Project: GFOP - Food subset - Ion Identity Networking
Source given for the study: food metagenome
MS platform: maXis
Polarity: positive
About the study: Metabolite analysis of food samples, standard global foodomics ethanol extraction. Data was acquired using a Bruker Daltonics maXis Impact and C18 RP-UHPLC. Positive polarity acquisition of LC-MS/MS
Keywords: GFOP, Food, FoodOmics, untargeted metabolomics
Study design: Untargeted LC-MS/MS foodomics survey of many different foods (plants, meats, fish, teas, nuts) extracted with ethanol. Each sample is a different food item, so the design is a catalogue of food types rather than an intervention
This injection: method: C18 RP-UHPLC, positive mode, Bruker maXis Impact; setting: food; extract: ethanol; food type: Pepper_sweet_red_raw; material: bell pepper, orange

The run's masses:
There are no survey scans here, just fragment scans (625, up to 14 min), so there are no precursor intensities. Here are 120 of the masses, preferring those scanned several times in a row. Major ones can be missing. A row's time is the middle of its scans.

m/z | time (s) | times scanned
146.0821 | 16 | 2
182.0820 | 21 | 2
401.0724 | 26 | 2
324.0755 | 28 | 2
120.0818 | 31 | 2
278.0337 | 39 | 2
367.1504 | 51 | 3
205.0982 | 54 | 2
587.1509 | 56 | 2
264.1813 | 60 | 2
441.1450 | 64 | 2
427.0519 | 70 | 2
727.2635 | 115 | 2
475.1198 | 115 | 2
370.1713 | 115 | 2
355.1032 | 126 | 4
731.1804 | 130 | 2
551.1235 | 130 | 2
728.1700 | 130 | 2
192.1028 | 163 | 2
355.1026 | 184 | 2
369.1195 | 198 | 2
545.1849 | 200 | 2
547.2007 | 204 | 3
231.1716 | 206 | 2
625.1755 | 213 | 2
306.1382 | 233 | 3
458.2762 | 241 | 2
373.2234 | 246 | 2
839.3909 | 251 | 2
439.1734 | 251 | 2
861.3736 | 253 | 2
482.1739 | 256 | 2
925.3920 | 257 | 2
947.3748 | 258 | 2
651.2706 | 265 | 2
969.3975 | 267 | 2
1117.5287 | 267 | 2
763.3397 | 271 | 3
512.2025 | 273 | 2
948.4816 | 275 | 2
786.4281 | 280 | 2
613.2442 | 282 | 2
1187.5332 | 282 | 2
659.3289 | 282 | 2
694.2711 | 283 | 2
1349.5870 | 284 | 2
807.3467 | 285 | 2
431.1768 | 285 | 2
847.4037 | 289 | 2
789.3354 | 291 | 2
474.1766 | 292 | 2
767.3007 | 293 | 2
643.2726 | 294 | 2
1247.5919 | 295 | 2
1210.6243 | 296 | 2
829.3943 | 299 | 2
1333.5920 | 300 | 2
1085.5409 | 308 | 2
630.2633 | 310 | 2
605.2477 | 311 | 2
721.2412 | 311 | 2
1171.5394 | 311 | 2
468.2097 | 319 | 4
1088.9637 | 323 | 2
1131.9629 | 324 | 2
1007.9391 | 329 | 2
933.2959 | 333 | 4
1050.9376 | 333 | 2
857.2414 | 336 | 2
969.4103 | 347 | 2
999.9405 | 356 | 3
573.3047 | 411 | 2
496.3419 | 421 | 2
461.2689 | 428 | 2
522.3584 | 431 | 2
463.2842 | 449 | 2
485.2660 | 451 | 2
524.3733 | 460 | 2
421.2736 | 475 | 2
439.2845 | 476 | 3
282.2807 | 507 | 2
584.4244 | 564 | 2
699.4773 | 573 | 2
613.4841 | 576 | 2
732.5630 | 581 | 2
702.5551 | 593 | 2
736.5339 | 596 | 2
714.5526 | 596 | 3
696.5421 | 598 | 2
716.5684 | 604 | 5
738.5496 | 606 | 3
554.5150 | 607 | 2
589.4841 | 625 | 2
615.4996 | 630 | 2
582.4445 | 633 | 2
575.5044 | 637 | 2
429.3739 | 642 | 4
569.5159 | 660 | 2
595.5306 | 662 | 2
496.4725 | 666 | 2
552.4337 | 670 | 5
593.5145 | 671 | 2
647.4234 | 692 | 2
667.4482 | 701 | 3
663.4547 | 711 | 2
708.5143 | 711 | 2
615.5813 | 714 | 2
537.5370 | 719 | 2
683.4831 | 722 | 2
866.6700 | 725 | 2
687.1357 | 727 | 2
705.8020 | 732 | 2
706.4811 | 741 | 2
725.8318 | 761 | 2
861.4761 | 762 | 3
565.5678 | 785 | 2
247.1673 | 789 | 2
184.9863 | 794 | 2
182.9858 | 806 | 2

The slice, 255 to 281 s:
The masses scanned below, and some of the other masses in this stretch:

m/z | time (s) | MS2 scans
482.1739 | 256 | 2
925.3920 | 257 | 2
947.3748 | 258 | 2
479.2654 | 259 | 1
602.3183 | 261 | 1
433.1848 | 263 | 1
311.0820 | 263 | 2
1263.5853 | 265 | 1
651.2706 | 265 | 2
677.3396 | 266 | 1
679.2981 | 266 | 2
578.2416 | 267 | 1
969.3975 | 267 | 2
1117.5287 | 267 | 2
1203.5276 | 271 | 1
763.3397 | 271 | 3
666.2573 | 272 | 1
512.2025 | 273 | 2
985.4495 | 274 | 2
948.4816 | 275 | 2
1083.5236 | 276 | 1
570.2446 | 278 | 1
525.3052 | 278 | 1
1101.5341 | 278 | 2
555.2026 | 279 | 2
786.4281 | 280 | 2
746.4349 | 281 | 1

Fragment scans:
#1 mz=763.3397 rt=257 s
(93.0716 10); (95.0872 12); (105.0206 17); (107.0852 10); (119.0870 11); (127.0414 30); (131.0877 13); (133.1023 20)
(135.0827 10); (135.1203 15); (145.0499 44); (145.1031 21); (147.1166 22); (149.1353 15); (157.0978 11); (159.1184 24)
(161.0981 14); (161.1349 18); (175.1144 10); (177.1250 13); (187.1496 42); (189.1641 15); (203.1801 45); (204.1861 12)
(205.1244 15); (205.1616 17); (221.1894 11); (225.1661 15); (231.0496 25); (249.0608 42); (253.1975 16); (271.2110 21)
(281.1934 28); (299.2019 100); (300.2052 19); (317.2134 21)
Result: Composition C35H55O18+; not identified further. Confidence 0.91.
Peak assignments: 95.0872 C7H11+; 119.0870 C9H11+; 133.1023 C10H13+; 145.0499 C6H9O4+; 145.1031 C11H13+; 159.1184 C12H15+; 161.0981 C11H13O+; 187.1496 C14H19+; 189.1641 C14H21+; 203.1801 C15H23+; 205.1244 C13H17O2+; 225.1661 C17H21+; 249.0608 C9H13O8+; 253.1975 C19H25+; 281.1934 C20H25O+; 299.2019 C20H27O2+; 317.2134 C20H29O3+

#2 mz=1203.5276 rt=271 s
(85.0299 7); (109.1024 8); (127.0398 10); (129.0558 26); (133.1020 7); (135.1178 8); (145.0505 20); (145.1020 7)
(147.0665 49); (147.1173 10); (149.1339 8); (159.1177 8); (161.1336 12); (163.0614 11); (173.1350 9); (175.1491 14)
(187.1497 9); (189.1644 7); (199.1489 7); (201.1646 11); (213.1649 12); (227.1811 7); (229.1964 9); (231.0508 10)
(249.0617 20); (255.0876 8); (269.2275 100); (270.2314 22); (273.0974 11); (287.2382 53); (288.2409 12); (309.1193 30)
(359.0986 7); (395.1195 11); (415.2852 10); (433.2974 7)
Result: Fragments with one fitting formula: 161.1336 C12H17+, 159.1177 C12H15+, 149.1339 C11H17+, 147.1173 C11H15+, 145.1020 C11H13+, 135.1178 C10H15+, 133.1020 C10H13+, 129.0558 C6H9O3+, 109.1024 C8H13+, 85.0299 C4H5O2+. No confident formula. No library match.

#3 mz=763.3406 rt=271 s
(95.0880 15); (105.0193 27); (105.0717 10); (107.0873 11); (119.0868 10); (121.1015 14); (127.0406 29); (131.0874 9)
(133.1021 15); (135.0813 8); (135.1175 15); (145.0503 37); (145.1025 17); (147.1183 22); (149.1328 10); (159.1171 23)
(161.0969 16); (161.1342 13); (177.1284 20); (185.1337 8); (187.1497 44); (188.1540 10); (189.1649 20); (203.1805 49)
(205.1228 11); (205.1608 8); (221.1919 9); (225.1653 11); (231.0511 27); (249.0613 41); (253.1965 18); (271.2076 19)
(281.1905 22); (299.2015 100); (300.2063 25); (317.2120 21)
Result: Likely formula C35H54O18 ([M+H]+, ion C35H55O18+). Confidence 0.86.
Peak assignments: 105.0193 C3H5O4+; 105.0717 C8H9+; 107.0873 C8H11+; 119.0868 C9H11+; 121.1015 C9H13+; 127.0406 C6H7O3+; 131.0874 C10H11+; 133.1021 C10H13+; 135.0813 C9H11O+; 135.1175 C10H15+; 145.0503 C6H9O4+; 145.1025 C11H13+; 147.1183 C11H15+; 149.1328 C11H17+; 159.1171 C12H15+; 161.0969 C11H13O+; 161.1342 C12H17+; 177.1284 C12H17O+; 185.1337 C14H17+; 187.1497 C14H19+; 189.1649 C14H21+; 203.1805 C15H23+; 205.1228 C13H17O2+; 205.1608 C14H21O+; 221.1919 C15H25O+; 225.1653 C17H21+; 231.0511 C9H11O7+; 249.0613 C9H13O8+; 253.1965 C19H25+; 271.2076 C19H27O+; 281.1905 C20H25O+; 299.2015 C20H27O2+; 317.2120 C20H29O3+

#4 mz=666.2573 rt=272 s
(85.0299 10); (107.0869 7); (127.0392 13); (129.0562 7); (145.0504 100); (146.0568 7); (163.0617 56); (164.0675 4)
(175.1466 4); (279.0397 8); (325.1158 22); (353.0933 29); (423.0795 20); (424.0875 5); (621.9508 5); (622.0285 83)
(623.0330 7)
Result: Fragments with one fitting formula: 129.0562 C6H9O3+, 107.0869 C8H11+, 85.0299 C4H5O2+. No confident formula. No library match.

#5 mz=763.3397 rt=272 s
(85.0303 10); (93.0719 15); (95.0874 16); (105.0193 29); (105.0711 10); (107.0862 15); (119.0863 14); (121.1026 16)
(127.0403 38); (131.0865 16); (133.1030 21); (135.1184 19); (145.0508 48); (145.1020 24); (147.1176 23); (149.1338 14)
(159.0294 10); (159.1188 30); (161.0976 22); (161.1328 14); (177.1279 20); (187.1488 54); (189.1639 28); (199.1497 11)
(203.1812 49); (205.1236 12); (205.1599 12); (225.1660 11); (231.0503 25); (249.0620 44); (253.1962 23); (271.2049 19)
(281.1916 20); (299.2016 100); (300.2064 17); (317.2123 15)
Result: Composition C35H55O18+; not identified further. Confidence 0.91.
Peak assignments: 105.0193 C3H5O4+; 105.0711 C8H9+; 107.0862 C8H11+; 119.0863 C9H11+; 121.1026 C9H13+; 127.0403 C6H7O3+; 131.0865 C10H11+; 133.1030 C10H13+; 135.1184 C10H15+; 145.0508 C6H9O4+; 145.1020 C11H13+; 147.1176 C11H15+; 149.1338 C11H17+; 159.0294 C6H7O5+; 159.1188 C12H15+; 161.0976 C11H13O+; 161.1328 C12H17+; 177.1279 C12H17O+; 187.1488 C14H19+; 189.1639 C14H21+; 199.1497 C15H19+; 203.1812 C15H23+; 205.1236 C13H17O2+; 205.1599 C14H21O+; 225.1660 C17H21+; 231.0503 C9H11O7+; 249.0620 C9H13O8+; 253.1962 C19H25+; 281.1916 C20H25O+; 299.2016 C20H27O2+; 317.2123 C20H29O3+

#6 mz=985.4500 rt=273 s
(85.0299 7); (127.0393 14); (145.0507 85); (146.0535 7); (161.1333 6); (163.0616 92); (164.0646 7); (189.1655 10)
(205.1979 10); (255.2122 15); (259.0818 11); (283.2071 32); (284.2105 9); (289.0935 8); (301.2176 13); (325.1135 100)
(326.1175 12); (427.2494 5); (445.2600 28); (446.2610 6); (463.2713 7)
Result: Composition C44H73O24+; not identified further. Confidence 0.94.
Peak assignments: 85.0299 C4H5O2+; 127.0393 C6H7O3+; 145.0507 C6H9O4+; 161.1333 C12H17+; 163.0616 C6H11O5+; 189.1655 C14H21+; 255.2122 C19H27+; 259.0818 C11H15O7+; 283.2071 C20H27O+; 289.0935 C12H17O8+; 301.2176 C20H29O2+; 325.1135 C12H21O10+; 427.2494 C26H35O5+; 445.2600 C26H37O6+; 463.2713 C26H39O7+

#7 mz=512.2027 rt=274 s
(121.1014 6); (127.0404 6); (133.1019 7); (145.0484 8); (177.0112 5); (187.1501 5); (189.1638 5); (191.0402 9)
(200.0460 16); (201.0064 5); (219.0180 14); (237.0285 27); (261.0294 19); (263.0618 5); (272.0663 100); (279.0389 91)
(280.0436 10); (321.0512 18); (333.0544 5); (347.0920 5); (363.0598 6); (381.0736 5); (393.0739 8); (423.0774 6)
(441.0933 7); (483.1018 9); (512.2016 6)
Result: Fragments with one fitting formula: 133.1019 C10H13+, 127.0404 C6H7O3+, 121.1014 C9H13+. No confident formula. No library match.

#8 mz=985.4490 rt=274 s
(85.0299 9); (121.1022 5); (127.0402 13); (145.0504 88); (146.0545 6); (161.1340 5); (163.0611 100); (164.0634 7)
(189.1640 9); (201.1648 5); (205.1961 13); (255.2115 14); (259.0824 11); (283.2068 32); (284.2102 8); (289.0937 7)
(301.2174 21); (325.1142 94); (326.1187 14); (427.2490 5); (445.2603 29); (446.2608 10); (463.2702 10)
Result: Likely formula C44H72O24 ([M+H]+, ion C44H73O24+). Confidence 0.94.
Candidates for C44H72O24 [M+H]+, with the chance of each: 0.23 CC1(C(=O)OC2OC(CO)C(O)C(O)C2O)CCCC2(C)C3CCC4(OC5OC(CO)C(O)C(OC6OC(CO)C(O)C(O)C6O)C5OC5OC(CO)C(O)C(O)C5O)CC3(CCC12)CC4(C)O; 0.03 CC1(C(=O)OC2OC(CO)C(O)C(O)C2OC2OC(CO)C(O)C(O)C2O)CCCC2(C)C3CCC4(OC5OC(CO)C(O)C(O)C5OC5OC(CO)C(O)C(O)C5O)CC3(CCC12)CC4(C)O (in silico); 0.74 other
Peak assignments: 85.0299 C4H5O2+; 121.1022 C9H13+; 127.0402 C6H7O3+; 145.0504 C6H9O4+; 161.1340 C12H17+; 163.0611 C6H11O5+; 189.1640 C14H21+; 201.1648 C15H21+; 205.1961 C15H25+; 255.2115 C19H27+; 259.0824 C11H15O7+; 283.2068 C20H27O+; 289.0937 C12H17O8+; 301.2174 C20H29O2+; 325.1142 C12H21O10+; 427.2490 C26H35O5+; 445.2603 C26H37O6+; 463.2702 C26H39O7+

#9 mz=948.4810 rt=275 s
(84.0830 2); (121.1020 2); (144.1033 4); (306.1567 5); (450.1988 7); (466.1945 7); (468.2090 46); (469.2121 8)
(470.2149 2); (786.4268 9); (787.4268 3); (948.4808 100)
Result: Mass differences fit C6H10O5 to 786.4268. Fragments with one fitting formula: 144.1033 C7H14NO2+. No confident formula. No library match.

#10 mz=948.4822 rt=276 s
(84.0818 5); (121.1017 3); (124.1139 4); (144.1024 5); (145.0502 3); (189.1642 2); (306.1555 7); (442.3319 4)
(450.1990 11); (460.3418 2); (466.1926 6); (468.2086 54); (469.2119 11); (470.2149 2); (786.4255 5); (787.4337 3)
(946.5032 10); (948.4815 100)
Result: Fragments with one fitting formula: 124.1139 C8H14N+, 121.1017 C9H13+, 84.0818 C5H10N+. No confident formula. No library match.

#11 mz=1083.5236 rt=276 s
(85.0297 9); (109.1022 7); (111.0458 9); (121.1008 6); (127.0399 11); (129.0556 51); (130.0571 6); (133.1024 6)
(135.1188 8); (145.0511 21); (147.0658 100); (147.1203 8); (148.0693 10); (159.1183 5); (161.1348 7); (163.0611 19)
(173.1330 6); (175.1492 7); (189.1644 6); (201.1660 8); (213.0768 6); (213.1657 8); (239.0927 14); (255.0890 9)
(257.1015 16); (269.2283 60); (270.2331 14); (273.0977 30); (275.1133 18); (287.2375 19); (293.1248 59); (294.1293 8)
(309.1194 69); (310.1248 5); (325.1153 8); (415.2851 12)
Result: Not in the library, but it fragments like Capsianoside ii (C=CC(C)(CCC=C(C)CCC=C(C)CCC=C(C)COC1OC(C)C(O)C(OC2OC(COC3OC(C)C(O)C(O)C3O)C(O)C(O)C2O)C1O)OC1OC(CO)C(O)C(O)C1OC1OC(CO)C(O)C(O)C1O) offset by -2.0157 = -H2. Likely C50H82O25, observed as [M+H]+. The formula is firmer than the structure.
Peak assignments: 85.0297 C4H5O2+; 109.1022 C8H13+; 111.0458 C6H7O2+; 127.0399 C6H7O3+; 129.0556 C6H9O3+; 133.1024 C10H13+; 135.1188 C10H15+; 145.0511 C6H9O4+; 147.0658 C6H11O4+; 159.1183 C12H15+; 163.0611 C6H11O5+; 173.1330 C13H17+; 175.1492 C13H19+; 189.1644 C14H21+; 213.0768 C10H13O5+; 213.1657 C16H21+; 239.0927 C12H15O5+; 255.0890 C12H15O6+; 269.2283 C20H29+; 273.0977 C12H17O7+; 275.1133 C12H19O7+; 293.1248 C12H21O8+; 309.1194 C12H21O9+; 325.1153 C12H21O10+; 415.2851 C26H39O4+

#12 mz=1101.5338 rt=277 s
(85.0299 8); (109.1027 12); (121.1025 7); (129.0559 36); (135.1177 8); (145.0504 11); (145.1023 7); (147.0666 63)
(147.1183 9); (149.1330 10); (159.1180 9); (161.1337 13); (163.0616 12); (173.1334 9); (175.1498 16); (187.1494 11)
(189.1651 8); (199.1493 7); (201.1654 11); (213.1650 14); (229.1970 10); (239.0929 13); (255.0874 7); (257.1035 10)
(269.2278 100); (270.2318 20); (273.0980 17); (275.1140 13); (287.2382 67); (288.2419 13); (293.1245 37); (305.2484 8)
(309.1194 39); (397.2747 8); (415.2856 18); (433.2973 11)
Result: [M+H]+ of C50H84O26; a weak lead is C=CC(C)(CCC=C(CO)CCC=C(C)CCC=C(C)COC1OC(COC2OC(C)C(O)C(O)C2O)C(OC2OC(C)C(O)C(O)C2O)C(O)C1O)OC1OC(CO)C(OC2OC(CO)C(O)C(O)C2O)C(O)C1O or something close to it. Confidence 0.52.
Candidates for C50H84O26 [M+H]+, with the chance of each: 0.08 C=CC(C)(CCC=C(CO)CCC=C(C)CCC=C(C)COC1OC(COC2OC(C)C(O)C(O)C2O)C(OC2OC(C)C(O)C(O)C2O)C(O)C1O)OC1OC(CO)C(OC2OC(CO)C(O)C(O)C2O)C(O)C1O; 0.06 C=CC(C)(CCC=C(C)CCC=C(C)C(O)CC=C(C)COC1OC(COC2OC(C)C(O)C(O)C2O)C(OC2OC(C)C(O)C(O)C2O)C(O)C1O)OC1OC(CO)C(O)C(O)C1OC1OC(CO)C(O)C(O)C1O; 0.03 Capsianoside III, C=CC(C)(CCC=C(C)CCC=C(C)CCC=C(C)COC1OC(CO)C(O)C(O)C1OC1OC(COC2OC(C)C(O)C(O)C2O)C(O)C(O)C1O)OC1OC(CO)C(O)C(O)C1OC1OC(CO)C(O)C(O)C1O; 0.83 other
Peak assignments: 85.0299 C4H5O2+; 109.1027 C8H13+; 121.1025 C9H13+; 129.0559 C6H9O3+; 135.1177 C10H15+; 145.0504 C6H9O4+; 145.1023 C11H13+; 147.0666 C6H11O4+; 147.1183 C11H15+; 149.1330 C11H17+; 159.1180 C12H15+; 161.1337 C12H17+; 163.0616 C6H11O5+; 173.1334 C13H17+; 175.1498 C13H19+; 187.1494 C14H19+; 189.1651 C14H21+; 199.1493 C15H19+; 201.1654 C15H21+; 213.1650 C16H21+; 229.1970 C17H25+; 239.0929 C12H15O5+; 255.0874 C12H15O6+; 257.1035 C12H17O6+; 269.2278 C20H29+; 273.0980 C12H17O7+; 275.1140 C12H19O7+; 287.2382 C20H31O+; 293.1245 C12H21O8+; 305.2484 C20H33O2+; 309.1194 C12H21O9+; 397.2747 C26H37O3+; 415.2856 C26H39O4+; 433.2973 C26H41O5+

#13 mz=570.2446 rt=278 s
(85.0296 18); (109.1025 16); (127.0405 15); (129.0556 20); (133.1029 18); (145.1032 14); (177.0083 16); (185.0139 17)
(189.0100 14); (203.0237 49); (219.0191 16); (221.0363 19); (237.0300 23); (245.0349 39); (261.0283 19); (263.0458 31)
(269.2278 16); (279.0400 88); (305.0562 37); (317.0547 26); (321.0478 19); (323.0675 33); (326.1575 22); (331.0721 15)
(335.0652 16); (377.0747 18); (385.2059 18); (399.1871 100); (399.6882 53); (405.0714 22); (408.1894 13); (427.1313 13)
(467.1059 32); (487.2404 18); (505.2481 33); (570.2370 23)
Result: Fragments with one fitting formula: 145.1032 C11H13+, 133.1029 C10H13+, 127.0405 C6H7O3+, 109.1025 C8H13+, 85.0296 C4H5O2+. No confident formula. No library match.

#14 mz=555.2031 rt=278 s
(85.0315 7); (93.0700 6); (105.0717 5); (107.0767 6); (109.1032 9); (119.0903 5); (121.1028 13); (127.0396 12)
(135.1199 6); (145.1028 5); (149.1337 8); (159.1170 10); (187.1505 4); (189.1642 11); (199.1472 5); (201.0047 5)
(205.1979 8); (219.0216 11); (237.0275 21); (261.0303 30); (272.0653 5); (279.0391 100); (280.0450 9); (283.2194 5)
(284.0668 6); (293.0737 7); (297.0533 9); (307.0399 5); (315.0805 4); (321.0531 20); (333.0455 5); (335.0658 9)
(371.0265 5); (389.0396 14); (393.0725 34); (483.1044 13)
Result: Fragments with one fitting formula: 149.1337 C11H17+, 145.1028 C11H13+, 121.1028 C9H13+, 93.0700 C7H9+. No confident formula. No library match.

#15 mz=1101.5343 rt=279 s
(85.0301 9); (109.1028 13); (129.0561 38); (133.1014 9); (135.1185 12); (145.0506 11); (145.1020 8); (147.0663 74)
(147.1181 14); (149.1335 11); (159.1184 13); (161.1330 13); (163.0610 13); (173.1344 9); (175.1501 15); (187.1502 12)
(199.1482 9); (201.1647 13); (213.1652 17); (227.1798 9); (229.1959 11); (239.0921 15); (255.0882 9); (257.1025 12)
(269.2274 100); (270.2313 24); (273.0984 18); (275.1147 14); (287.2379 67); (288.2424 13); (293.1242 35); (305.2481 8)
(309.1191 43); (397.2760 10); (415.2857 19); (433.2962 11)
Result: [M+H]+ of C50H84O26; a weak lead is C=CC(C)(CCC=C(CO)CCC=C(C)CCC=C(C)COC1OC(COC2OC(C)C(O)C(O)C2O)C(OC2OC(C)C(O)C(O)C2O)C(O)C1O)OC1OC(CO)C(OC2OC(CO)C(O)C(O)C2O)C(O)C1O or something close to it. Confidence 0.52.
Candidates for C50H84O26 [M+H]+, with the chance of each: 0.08 C=CC(C)(CCC=C(CO)CCC=C(C)CCC=C(C)COC1OC(COC2OC(C)C(O)C(O)C2O)C(OC2OC(C)C(O)C(O)C2O)C(O)C1O)OC1OC(CO)C(OC2OC(CO)C(O)C(O)C2O)C(O)C1O; 0.06 C=CC(C)(CCC=C(C)CCC=C(C)C(O)CC=C(C)COC1OC(COC2OC(C)C(O)C(O)C2O)C(OC2OC(C)C(O)C(O)C2O)C(O)C1O)OC1OC(CO)C(O)C(O)C1OC1OC(CO)C(O)C(O)C1O; 0.03 Capsianoside III, C=CC(C)(CCC=C(C)CCC=C(C)CCC=C(C)COC1OC(CO)C(O)C(O)C1OC1OC(COC2OC(C)C(O)C(O)C2O)C(O)C(O)C1O)OC1OC(CO)C(O)C(O)C1OC1OC(CO)C(O)C(O)C1O; 0.83 other
Peak assignments: 109.1028 C8H13+; 129.0561 C6H9O3+; 133.1014 C10H13+; 135.1185 C10H15+; 145.0506 C6H9O4+; 145.1020 C11H13+; 147.0663 C6H11O4+; 147.1181 C11H15+; 149.1335 C11H17+; 159.1184 C12H15+; 161.1330 C12H17+; 163.0610 C6H11O5+; 173.1344 C13H17+; 175.1501 C13H19+; 187.1502 C14H19+; 199.1482 C15H19+; 201.1647 C15H21+; 213.1652 C16H21+; 227.1798 C17H23+; 229.1959 C17H25+; 239.0921 C12H15O5+; 255.0882 C12H15O6+; 257.1025 C12H17O6+; 269.2274 C20H29+; 273.0984 C12H17O7+; 275.1147 C12H19O7+; 287.2379 C20H31O+; 293.1242 C12H21O8+; 305.2481 C20H33O2+; 309.1191 C12H21O9+; 397.2760 C26H37O3+; 415.2857 C26H39O4+; 433.2962 C26H41O5+

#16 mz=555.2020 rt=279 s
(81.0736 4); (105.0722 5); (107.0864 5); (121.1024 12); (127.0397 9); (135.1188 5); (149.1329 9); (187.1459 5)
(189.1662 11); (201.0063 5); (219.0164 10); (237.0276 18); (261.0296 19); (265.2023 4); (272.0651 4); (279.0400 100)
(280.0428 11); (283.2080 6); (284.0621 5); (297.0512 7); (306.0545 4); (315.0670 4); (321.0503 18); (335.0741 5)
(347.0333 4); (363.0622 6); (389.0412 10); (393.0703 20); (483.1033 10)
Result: Fragments with one fitting formula: 149.1329 C11H17+, 121.1024 C9H13+. No confident formula. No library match.

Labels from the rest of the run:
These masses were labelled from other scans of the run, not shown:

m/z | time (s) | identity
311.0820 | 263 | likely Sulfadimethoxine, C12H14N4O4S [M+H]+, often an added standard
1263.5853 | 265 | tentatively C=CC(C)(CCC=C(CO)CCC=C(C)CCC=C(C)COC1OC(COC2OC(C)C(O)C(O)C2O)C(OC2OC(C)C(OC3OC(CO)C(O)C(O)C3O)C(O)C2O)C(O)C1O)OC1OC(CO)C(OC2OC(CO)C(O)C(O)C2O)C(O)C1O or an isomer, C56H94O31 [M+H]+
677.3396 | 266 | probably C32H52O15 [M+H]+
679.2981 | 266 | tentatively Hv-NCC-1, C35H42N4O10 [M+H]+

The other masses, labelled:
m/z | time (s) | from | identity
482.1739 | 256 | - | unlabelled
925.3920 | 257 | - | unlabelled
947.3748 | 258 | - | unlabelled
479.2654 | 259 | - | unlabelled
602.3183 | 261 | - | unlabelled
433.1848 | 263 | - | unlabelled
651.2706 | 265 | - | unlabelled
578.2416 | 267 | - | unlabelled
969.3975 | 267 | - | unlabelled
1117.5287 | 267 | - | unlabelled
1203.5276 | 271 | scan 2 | unlabelled
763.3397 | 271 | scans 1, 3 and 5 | probably C35H54O18 [M+H]+
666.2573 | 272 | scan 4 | unlabelled
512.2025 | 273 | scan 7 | unlabelled
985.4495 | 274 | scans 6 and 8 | probably C44H72O24 [M+H]+
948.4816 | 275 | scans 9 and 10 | unlabelled
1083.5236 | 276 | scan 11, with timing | probably [M+H-H2O]+ of the molecule that gives 1101.5341 (C50H84O26)
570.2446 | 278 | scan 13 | unlabelled
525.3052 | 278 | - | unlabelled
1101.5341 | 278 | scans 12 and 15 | tentatively C=CC(C)(CCC=C(CO)CCC=C(C)CCC=C(C)COC1OC(COC2OC(C)C(O)C(O)C2O)C(OC2OC(C)C(O)C(O)C2O)C(O)C1O)OC1OC(CO)C(OC2OC(CO)C(O)C(O)C2O)C(O)C1O or an isomer, C50H84O26 [M+H]+
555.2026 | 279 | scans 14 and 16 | unlabelled
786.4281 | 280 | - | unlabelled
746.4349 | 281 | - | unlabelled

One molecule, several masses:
- At 278 s, 2 masses probably come from one molecule, tentatively C=CC(C)(CCC=C(CO)CCC=C(C)CCC=C(C)COC1OC(COC2OC(C)C(O)C(O)C2O)C(OC2OC(C)C(O)C(O)C2O)C(O)C1O)OC1OC(CO)C(OC2OC(CO)C(O)C(O)C2O)C(O)C1O or an isomer (C50H84O26): 1101.5341 [M+H]+ and 1083.5236 [M+H-H2O]+.